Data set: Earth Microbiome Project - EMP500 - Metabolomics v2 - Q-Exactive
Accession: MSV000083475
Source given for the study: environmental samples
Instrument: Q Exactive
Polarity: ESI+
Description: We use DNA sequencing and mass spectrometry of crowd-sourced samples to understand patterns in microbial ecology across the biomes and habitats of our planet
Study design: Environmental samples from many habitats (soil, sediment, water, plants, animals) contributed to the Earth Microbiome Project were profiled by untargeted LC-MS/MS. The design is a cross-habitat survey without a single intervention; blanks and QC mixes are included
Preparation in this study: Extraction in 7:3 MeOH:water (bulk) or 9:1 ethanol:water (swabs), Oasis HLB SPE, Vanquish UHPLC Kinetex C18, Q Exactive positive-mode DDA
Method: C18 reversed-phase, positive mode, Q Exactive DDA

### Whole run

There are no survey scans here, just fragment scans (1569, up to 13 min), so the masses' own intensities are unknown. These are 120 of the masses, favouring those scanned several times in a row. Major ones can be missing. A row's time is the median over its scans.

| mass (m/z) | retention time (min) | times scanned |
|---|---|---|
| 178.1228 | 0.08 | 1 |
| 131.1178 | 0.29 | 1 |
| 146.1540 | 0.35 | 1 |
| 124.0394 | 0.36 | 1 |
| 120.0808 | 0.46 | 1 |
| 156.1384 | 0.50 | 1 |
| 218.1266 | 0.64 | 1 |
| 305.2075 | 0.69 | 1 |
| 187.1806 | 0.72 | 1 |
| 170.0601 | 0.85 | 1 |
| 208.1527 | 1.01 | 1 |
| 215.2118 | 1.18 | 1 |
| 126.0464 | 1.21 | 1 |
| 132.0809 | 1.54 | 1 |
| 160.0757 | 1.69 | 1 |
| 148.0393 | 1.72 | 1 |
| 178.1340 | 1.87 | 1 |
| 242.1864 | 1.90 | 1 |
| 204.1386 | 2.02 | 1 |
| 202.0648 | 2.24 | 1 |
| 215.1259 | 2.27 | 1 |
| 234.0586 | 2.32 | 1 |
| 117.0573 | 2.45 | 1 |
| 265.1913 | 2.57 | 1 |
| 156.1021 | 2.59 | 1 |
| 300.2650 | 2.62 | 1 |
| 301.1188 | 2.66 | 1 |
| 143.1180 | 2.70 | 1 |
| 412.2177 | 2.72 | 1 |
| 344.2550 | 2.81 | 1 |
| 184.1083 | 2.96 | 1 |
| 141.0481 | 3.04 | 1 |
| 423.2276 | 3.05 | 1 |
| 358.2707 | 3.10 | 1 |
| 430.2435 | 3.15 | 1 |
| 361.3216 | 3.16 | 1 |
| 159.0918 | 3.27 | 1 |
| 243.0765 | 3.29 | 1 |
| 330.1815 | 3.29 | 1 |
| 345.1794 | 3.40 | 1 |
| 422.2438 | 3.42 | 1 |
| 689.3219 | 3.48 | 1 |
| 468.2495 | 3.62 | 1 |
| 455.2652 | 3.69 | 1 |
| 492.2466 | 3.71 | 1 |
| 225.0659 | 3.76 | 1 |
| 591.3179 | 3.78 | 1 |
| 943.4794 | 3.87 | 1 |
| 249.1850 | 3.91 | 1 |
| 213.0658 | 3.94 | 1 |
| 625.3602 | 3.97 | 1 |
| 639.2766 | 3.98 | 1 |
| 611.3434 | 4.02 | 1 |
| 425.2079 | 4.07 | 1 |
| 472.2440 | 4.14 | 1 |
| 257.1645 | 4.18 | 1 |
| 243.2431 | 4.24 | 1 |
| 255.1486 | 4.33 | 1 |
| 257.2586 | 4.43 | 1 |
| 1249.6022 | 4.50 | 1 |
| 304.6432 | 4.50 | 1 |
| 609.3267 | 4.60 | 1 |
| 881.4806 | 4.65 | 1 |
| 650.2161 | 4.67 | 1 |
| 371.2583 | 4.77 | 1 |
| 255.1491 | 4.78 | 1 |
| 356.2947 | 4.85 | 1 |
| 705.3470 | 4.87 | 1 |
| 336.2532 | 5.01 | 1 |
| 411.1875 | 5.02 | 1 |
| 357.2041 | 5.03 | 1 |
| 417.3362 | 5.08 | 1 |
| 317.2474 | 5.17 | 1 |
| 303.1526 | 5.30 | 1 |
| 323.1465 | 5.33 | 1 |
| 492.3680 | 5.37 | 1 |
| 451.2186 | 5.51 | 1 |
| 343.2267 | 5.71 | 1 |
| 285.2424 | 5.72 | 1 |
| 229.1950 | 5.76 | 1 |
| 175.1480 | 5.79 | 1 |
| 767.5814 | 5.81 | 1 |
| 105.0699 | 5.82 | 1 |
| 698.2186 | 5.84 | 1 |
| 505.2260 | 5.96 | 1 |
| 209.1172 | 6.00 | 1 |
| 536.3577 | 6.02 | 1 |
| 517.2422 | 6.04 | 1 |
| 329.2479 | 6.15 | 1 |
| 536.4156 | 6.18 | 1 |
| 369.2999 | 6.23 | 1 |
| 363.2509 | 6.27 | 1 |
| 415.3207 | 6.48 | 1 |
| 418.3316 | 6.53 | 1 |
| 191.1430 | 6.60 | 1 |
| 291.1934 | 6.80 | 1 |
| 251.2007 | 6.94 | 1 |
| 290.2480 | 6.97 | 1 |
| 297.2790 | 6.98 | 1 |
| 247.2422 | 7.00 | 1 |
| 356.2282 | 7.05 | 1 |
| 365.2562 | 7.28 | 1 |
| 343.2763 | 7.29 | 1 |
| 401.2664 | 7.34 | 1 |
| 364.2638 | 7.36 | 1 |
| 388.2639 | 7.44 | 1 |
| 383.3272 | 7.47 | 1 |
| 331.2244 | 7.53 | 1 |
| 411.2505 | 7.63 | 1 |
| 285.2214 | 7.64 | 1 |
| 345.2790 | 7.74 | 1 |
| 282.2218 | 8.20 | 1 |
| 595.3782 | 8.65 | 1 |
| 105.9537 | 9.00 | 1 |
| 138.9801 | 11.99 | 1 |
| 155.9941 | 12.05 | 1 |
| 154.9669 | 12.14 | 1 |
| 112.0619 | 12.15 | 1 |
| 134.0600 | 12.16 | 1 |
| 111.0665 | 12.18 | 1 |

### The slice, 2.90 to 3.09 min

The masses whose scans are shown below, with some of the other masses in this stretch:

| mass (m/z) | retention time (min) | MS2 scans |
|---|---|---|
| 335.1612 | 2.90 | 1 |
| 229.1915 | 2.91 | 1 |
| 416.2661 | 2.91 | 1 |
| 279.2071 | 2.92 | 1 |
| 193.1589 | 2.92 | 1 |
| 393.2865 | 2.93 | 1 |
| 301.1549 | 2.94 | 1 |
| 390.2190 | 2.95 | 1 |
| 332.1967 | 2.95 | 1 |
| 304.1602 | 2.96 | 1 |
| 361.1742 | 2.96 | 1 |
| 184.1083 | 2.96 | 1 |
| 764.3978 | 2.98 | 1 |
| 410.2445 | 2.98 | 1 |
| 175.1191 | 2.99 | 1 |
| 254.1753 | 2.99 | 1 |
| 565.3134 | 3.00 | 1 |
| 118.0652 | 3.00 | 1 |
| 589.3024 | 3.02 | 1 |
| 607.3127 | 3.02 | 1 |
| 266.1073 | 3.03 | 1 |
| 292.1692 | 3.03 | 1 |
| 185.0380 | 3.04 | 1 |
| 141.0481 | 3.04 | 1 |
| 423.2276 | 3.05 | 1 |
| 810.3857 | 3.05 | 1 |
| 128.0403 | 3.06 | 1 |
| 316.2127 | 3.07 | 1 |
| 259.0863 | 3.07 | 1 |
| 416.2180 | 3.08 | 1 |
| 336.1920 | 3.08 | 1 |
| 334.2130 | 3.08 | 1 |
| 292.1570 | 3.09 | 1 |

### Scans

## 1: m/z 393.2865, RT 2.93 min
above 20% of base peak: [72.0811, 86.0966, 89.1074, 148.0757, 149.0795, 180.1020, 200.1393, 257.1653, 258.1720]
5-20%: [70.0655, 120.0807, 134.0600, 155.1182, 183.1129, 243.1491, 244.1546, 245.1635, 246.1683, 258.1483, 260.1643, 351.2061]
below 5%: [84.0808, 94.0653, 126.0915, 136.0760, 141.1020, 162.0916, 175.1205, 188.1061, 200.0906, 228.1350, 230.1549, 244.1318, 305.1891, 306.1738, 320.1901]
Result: Ion C21H37N4O3+, likely [M+H]+ of C21H36N4O3; structure open. This scan alone may not settle the call. (p = 0.77).
Possible structures for C21H36N4O3 [M+H]+ (probability):
COc1ccc(C=CC(=O)NCCCNCCCCNCCCN)cc1OC (in silico), p=0.11
other, p=0.89
Fragment ions:
70.0655: C4H8N+
72.0811: C4H10N+
86.0966: C5H12N+
89.1074: C4H13N2+
94.0653: C6H8N+
120.0807: C8H10N+
134.0600: C8H8NO+
148.0757: C9H10NO+
155.1182: C8H15N2O+
180.1020: C10H14NO2+
183.1129: C9H15N2O2+
200.1393: C9H18N3O2+
230.1549: C15H20NO+
258.1720: C16H22N2O+•
260.1643: C16H22NO2+

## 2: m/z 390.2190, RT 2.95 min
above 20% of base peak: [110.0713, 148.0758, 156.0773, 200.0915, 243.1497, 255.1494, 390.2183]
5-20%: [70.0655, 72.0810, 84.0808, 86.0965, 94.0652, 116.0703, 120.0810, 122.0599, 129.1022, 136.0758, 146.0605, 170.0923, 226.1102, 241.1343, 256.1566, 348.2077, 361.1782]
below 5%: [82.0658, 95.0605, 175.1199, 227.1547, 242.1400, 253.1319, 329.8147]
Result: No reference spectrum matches. No formula scored well. Small ions: 170.0923 C7H12N3O2+, 136.0758 C8H10NO+, 129.1022 C6H13N2O+, 122.0599 C7H8NO+, 120.0810 C8H10N+, 116.0703 C5H10NO2+, 110.0713 C5H8N3+, 94.0652 C6H8N+, 86.0965 C5H12N+, 84.0808 C5H10N+, 72.0810 C4H10N+, 70.0655 C4H8N+.

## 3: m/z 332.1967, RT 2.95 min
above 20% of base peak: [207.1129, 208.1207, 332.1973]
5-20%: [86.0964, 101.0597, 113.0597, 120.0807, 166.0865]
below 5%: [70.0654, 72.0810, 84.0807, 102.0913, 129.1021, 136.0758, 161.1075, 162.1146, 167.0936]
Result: Tentative composition C18H26N3O3+. This ion alone may not settle the call. (p = 0.73).
Fragment ions:
72.0810: C4H10N+
86.0964: C5H12N+
101.0597: C5H9O2+
113.0597: C6H9O2+
120.0807: C8H10N+
161.1075: C10H13N2+
166.0865: C9H12NO2+
207.1129: C11H15N2O2+
208.1207: C11H16N2O2+•
332.1973: precursor

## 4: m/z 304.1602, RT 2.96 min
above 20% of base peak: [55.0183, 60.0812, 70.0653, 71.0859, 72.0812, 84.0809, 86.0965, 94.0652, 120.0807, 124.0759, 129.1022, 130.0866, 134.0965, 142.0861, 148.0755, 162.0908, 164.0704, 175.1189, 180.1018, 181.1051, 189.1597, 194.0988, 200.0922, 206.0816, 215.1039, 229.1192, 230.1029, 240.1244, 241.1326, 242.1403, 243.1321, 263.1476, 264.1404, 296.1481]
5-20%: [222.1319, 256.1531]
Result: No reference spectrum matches. No formula scored well. Small ions: 129.1022 C6H13N2O+, 94.0652 C6H8N+, 86.0965 C5H12N+, 84.0809 C5H10N+, 72.0812 C4H10N+, 71.0859 C5H11+, 70.0653 C4H8N+, 60.0812 C3H10N+, 55.0183 C3H3O+.

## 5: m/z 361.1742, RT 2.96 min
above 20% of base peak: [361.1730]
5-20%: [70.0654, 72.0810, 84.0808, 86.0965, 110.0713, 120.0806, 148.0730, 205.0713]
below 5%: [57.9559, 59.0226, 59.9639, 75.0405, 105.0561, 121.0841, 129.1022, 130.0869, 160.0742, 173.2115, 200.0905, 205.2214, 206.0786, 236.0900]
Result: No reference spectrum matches. No formula scored well. Small ions: 129.1022 C6H13N2O+, 120.0806 C8H10N+, 110.0713 C5H8N3+, 86.0965 C5H12N+, 84.0808 C5H10N+, 72.0810 C4H10N+, 70.0654 C4H8N+.

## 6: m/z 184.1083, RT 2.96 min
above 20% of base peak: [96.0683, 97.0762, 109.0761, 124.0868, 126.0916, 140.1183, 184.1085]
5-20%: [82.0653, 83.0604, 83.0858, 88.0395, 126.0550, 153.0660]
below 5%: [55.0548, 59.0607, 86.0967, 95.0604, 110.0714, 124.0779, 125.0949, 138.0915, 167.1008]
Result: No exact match. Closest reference: a known compound, CCNC(Cc1cncn1C)C(=O)O ([M+H]+ 198.1237), shifted by -14.0157 (-CH2). That gives C8H13N3O2 ([M+H]+). Probably one CH2 fewer (demethylated form or lower homolog); the site is not known. The link is tentative.
Fragment ions:
83.0604: C4H7N2+
88.0395: C3H6NO2+ (C5H8N2 lost)
95.0604: C5H7N2+ (C3H7NO2 lost)
97.0762: C5H9N2+ (C3H5NO2 lost)
109.0761: C6H9N2+ (C2H5NO2 lost)
110.0714: C5H8N3+ (C3H6O2 lost)
124.0868: C6H10N3+ (C2H4O2 lost)
140.1183: C7H14N3+ (CO2 lost)
153.0660: C7H9N2O2+ (CH5N lost)
184.1085: precursor

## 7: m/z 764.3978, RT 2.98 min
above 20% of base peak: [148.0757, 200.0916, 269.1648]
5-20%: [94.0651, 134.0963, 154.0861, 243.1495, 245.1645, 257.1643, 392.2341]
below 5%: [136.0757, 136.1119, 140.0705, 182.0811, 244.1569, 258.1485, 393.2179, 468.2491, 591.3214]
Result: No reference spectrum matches. No formula scored well. Small ions: 154.0861 C8H12NO2+, 134.0963 C9H12N+, 94.0651 C6H8N+.

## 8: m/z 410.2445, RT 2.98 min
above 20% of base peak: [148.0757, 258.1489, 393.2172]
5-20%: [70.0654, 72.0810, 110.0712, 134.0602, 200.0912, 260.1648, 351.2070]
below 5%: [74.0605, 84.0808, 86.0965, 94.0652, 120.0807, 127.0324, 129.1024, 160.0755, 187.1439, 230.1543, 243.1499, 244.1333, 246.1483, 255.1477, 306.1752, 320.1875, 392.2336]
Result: Best formula C24H31N3O3 as [M+H]+; not identified further.
Fragment ions:
70.0654: C4H8N+
72.0810: C4H10N+
94.0652: C6H8N+
110.0712: C5H8N3+
120.0807: C8H10N+
134.0602: C8H8NO+
148.0757: C9H10NO+
187.1439: C9H19N2O2+
243.1499: C15H19N2O+
246.1483: C15H20NO2+
258.1489: C16H20NO2+
260.1648: C16H22NO2+
351.2070: C22H27N2O2+ (C2H5NO lost)
393.2172: C24H29N2O3+ (NH3 lost)

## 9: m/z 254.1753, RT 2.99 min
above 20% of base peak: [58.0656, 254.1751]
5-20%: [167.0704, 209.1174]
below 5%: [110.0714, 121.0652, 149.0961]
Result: Tentative composition C14H24NO3+. (p = 0.73).
Fragment ions:
58.0656: C3H8N+
149.0961: C10H13O+
167.0704: C9H11O3+ (C5H13N lost)
209.1174: C12H17O3+ (C2H7N lost)
254.1751: precursor

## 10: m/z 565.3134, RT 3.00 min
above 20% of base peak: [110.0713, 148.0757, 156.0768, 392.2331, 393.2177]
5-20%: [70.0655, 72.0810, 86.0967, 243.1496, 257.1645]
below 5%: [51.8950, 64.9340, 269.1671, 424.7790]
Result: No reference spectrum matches. Formula candidates: C30H41N6O5+, score 0.16. Small ions: 156.0768 C6H10N3O2+, 110.0713 C5H8N3+, 86.0967 C5H12N+, 72.0810 C4H10N+, 70.0655 C4H8N+.

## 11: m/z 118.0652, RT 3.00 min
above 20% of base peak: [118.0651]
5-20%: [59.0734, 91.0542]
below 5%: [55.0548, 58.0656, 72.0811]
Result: Ion formula C8H8N+; adduct and structure open.

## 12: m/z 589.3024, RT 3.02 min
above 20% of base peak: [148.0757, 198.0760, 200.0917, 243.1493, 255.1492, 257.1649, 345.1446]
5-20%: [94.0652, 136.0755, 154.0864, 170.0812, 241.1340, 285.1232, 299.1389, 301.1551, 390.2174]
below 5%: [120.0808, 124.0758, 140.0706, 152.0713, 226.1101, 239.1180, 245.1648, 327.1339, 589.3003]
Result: [M+H]+ of C33H40N4O6; a weak lead is C=CC1=C(C)C(=O)NC1Cc1[nH]c(Cc2[nH]c3c(c2C)C(=O)CC3=C2NC(C(=O)O)C(C)C2CCC(=O)O)c(CC)c1C or something close to it. (p = 0.51). Likely class: Tetrapyrroles and derivatives.
Possible structures for C33H40N4O6 [M+H]+ (probability):
C=CC1=C(C)C(=O)NC1Cc1[nH]c(Cc2[nH]c3c(c2C)C(=O)CC3=C2NC(C(=O)O)C(C)C2CCC(=O)O)c(CC)c1C, p=0.22
C=CC1=C(C)C(=O)NC1Cc1[nH]c(Cc2[nH]c3c(c2C)C(=O)CC3=C2NC(CC(=O)O)C(C)C2CC(=O)O)c(CC)c1C, p=0.04
other, p=0.74
Fragment ions:
94.0652: C6H8N+
120.0808: C8H10N+
136.0755: C8H10NO+
148.0757: C9H10NO+
154.0864: C8H12NO2+
170.0812: C8H12NO3+
198.0760: C9H12NO4+
200.0917: C9H14NO4+
241.1340: C15H17N2O+
243.1493: C15H19N2O+
255.1492: C16H19N2O+
257.1649: C16H21N2O+
285.1232: C16H17N2O3+
299.1389: C17H19N2O3+
301.1551: C17H21N2O3+
345.1446: C18H21N2O5+
390.2174: C24H28N3O2+
589.3003: precursor

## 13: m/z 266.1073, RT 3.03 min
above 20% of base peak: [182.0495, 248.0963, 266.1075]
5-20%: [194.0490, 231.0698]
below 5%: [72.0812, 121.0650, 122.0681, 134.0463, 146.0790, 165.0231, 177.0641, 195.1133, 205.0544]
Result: [M+H]+ of C11H15N5OS, probably CSc1nc(NCC=C(C)CO)c2[nH]cnc2n1. (p = 0.79). Likely class: Imidazopyrimidines.
Possible structures for C11H15N5OS [M+H]+ (probability):
CSc1nc(NCC=C(C)CO)c2[nH]cnc2n1, p=0.79
other, p=0.21
Fragment ions:
134.0463: C5H4N5+
182.0495: C6H8N5S+ (piece *Nc1nc(SC)nc2nc[nH]c12)
194.0490: C7H8N5S+ (piece *CNc1nc(SC)nc2nc[nH]c12)
231.0698: C11H11N4S+ (H2O + NH3 lost)
248.0963: C11H14N5S+ (H2O lost)
266.1075: precursor

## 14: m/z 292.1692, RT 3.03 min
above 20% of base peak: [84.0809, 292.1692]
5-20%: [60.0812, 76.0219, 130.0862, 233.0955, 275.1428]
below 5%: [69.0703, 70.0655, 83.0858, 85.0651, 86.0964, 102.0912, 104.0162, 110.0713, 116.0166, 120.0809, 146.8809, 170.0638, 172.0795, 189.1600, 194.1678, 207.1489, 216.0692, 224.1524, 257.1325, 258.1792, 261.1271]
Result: Ion C12H26N3O3S+, likely [M]+ of C12H26N3O3S; structure open. (p = 0.89).
Possible structures for C12H26N3O3S [M]+ (probability):
C[N+](C)(C)CCCCC(NC(=O)C(N)CS)C(=O)O (in silico), p=0.21
other, p=0.79
Fragment ions:
60.0812: C3H10N+
69.0703: C5H9+
70.0655: C4H8N+
76.0219: C2H6NS+
84.0809: C5H10N+
85.0651: C5H9O+
86.0964: C5H12N+
102.0912: C5H12NO+
104.0162: C3H6NOS+
110.0713: C5H8N3+
120.0809: C8H10N+
130.0862: C6H12NO2+
172.0795: C8H14NOS+
189.1600: C9H21N2O2+
207.1489: C12H19N2O+
233.0955: C9H17N2O3S+ (C3H9N lost)
257.1325: C12H21N2O2S+ (H2O + NH3 lost)
275.1428: C12H23N2O3S+ (NH3 lost)
292.1692: precursor

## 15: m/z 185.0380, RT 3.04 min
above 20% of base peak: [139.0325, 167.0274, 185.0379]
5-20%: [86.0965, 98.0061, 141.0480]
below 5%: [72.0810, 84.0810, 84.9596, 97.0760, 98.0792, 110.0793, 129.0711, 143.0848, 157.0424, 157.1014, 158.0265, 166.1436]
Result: Ion C7H9N2O2S+, likely [M+H]+ of C7H8N2O2S; structure open. (p = 0.83).
Fragment ions:
98.0061: C4H4NS+ (C3H5NO2 lost)
139.0325: C6H7N2S+ (CH2O2 lost)
141.0480: C6H9N2S+ (CO2 lost)
157.0424: C6H9N2OS+ (CO lost)
167.0274: C7H7N2OS+ (H2O lost)
185.0379: precursor

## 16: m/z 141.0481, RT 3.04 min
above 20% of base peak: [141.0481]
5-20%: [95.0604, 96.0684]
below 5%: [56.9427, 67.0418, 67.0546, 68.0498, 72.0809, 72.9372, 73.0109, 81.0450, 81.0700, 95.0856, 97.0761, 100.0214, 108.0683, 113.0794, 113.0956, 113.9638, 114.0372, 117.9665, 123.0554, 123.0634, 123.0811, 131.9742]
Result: Tentative composition C6H9N2S+. (p = 0.67).
Fragment ions:
67.0546: C5H7+ (CH2N2S lost)
68.0498: C4H6N+ (C2H3NS lost)
73.0109: C3H5S+ (C3H4N2 lost)
81.0450: C4H5N2+ (C2H4S lost)
81.0700: C6H9+ (N2S lost)
95.0604: C5H7N2+ (CH2S lost)
97.0761: C5H9N2+ (CS lost)
100.0214: C4H6NS+ (C2H3N lost)
108.0683: C6H8N2+•
114.0372: C5H8NS+ (HCN lost)
141.0481: precursor

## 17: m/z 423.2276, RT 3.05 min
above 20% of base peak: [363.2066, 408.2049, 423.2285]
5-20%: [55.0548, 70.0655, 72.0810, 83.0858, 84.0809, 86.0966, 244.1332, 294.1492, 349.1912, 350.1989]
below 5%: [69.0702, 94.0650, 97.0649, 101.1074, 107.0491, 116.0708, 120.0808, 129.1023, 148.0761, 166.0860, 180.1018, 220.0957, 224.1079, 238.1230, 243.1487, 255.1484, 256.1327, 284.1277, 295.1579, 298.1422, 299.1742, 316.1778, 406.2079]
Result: Ion C25H31N2O4+, likely [M+H]+ of C25H30N2O4; structure open. (p = 0.74).
Fragment ions:
55.0548: C4H7+
69.0702: C5H9+
70.0655: C4H8N+
72.0810: C4H10N+
83.0858: C6H11+
84.0809: C5H10N+
86.0966: C5H12N+
94.0650: C6H8N+
97.0649: C6H9O+
101.1074: C5H13N2+
107.0491: C7H7O+
116.0708: C5H10NO2+
120.0808: C8H10N+
129.1023: C6H13N2O+
148.0761: C9H10NO+
166.0860: C9H12NO2+
180.1018: C10H14NO2+
224.1079: C15H14NO+
238.1230: C16H16NO+
243.1487: C15H19N2O+
244.1332: C15H18NO2+
255.1484: C16H19N2O+
256.1327: C16H18NO2+
284.1277: C17H18NO3+
294.1492: C19H20NO2+
349.1912: C22H25N2O2+ (C3H6O2 lost)
350.1989: C22H26N2O2+•
363.2066: C23H27N2O2+ (C2H4O2 lost)
408.2049: C24H28N2O4+•
423.2285: precursor

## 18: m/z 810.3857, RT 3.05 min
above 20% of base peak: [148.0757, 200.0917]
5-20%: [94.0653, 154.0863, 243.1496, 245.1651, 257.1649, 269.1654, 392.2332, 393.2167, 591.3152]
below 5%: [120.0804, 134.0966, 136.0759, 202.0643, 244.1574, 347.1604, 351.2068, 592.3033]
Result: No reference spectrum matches. No formula scored well. Small ions: 154.0863 C8H12NO2+, 94.0653 C6H8N+.

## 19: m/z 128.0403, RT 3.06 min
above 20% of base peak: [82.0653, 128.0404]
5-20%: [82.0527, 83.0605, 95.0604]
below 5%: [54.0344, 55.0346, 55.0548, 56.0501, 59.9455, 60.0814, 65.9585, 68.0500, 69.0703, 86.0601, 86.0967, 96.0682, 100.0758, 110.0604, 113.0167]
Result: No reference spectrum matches. No formula scored well. Small ions: 95.0604 C5H7N2+, 83.0605 C4H7N2+, 82.0653 C5H8N+.

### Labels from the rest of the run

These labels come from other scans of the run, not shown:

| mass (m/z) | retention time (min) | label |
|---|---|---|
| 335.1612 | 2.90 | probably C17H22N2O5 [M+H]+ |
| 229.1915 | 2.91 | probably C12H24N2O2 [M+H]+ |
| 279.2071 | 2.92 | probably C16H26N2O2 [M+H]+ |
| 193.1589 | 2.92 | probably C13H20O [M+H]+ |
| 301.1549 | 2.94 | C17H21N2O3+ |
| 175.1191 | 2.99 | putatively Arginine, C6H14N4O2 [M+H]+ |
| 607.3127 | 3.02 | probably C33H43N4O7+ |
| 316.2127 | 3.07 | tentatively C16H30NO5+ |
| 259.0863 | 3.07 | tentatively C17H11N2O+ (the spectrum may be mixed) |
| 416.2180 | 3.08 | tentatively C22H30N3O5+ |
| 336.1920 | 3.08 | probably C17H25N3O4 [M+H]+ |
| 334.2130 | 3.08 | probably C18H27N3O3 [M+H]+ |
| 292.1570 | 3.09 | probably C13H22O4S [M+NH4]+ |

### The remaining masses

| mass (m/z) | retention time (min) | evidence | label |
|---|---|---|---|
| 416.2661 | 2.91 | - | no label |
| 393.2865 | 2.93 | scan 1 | probably C21H36N4O3 [M+H]+ |
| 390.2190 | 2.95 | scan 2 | no label |
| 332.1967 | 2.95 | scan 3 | tentatively C18H26N3O3+ |
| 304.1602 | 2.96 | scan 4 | no label |
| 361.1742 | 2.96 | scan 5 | no label |
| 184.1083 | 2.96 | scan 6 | probably C8H13N3O2 [M+H]+ |
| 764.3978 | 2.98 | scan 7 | no label |
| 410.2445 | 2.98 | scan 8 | probably C24H31N3O3 [M+H]+ |
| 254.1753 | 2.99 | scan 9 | tentatively C14H24NO3+ |
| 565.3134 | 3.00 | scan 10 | no label |
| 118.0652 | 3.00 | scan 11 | probably C8H8N+ |
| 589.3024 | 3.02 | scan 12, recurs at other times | tentatively C=CC1=C(C)C(=O)NC1Cc1[nH]c(Cc2[nH]c3c(c2C)C(=O)CC3=C2NC(C(=O)O)C(C)C2CCC(=O)O)c(CC)c1C or an isomer, C33H40N4O6 [M+H]+ (perhaps background, or a peak's tail) |
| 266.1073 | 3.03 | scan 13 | likely CSc1nc(NCC=C(C)CO)c2[nH]cnc2n1, C11H15N5OS [M+H]+ |
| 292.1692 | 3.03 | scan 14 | probably C12H26N3O3S [M]+ |
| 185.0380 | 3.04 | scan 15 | probably C7H8N2O2S [M+H]+ |
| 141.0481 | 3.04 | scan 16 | tentatively C6H9N2S+ |
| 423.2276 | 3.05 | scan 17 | probably C25H30N2O4 [M+H]+ |
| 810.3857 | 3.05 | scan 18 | no label |
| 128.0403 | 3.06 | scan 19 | no label |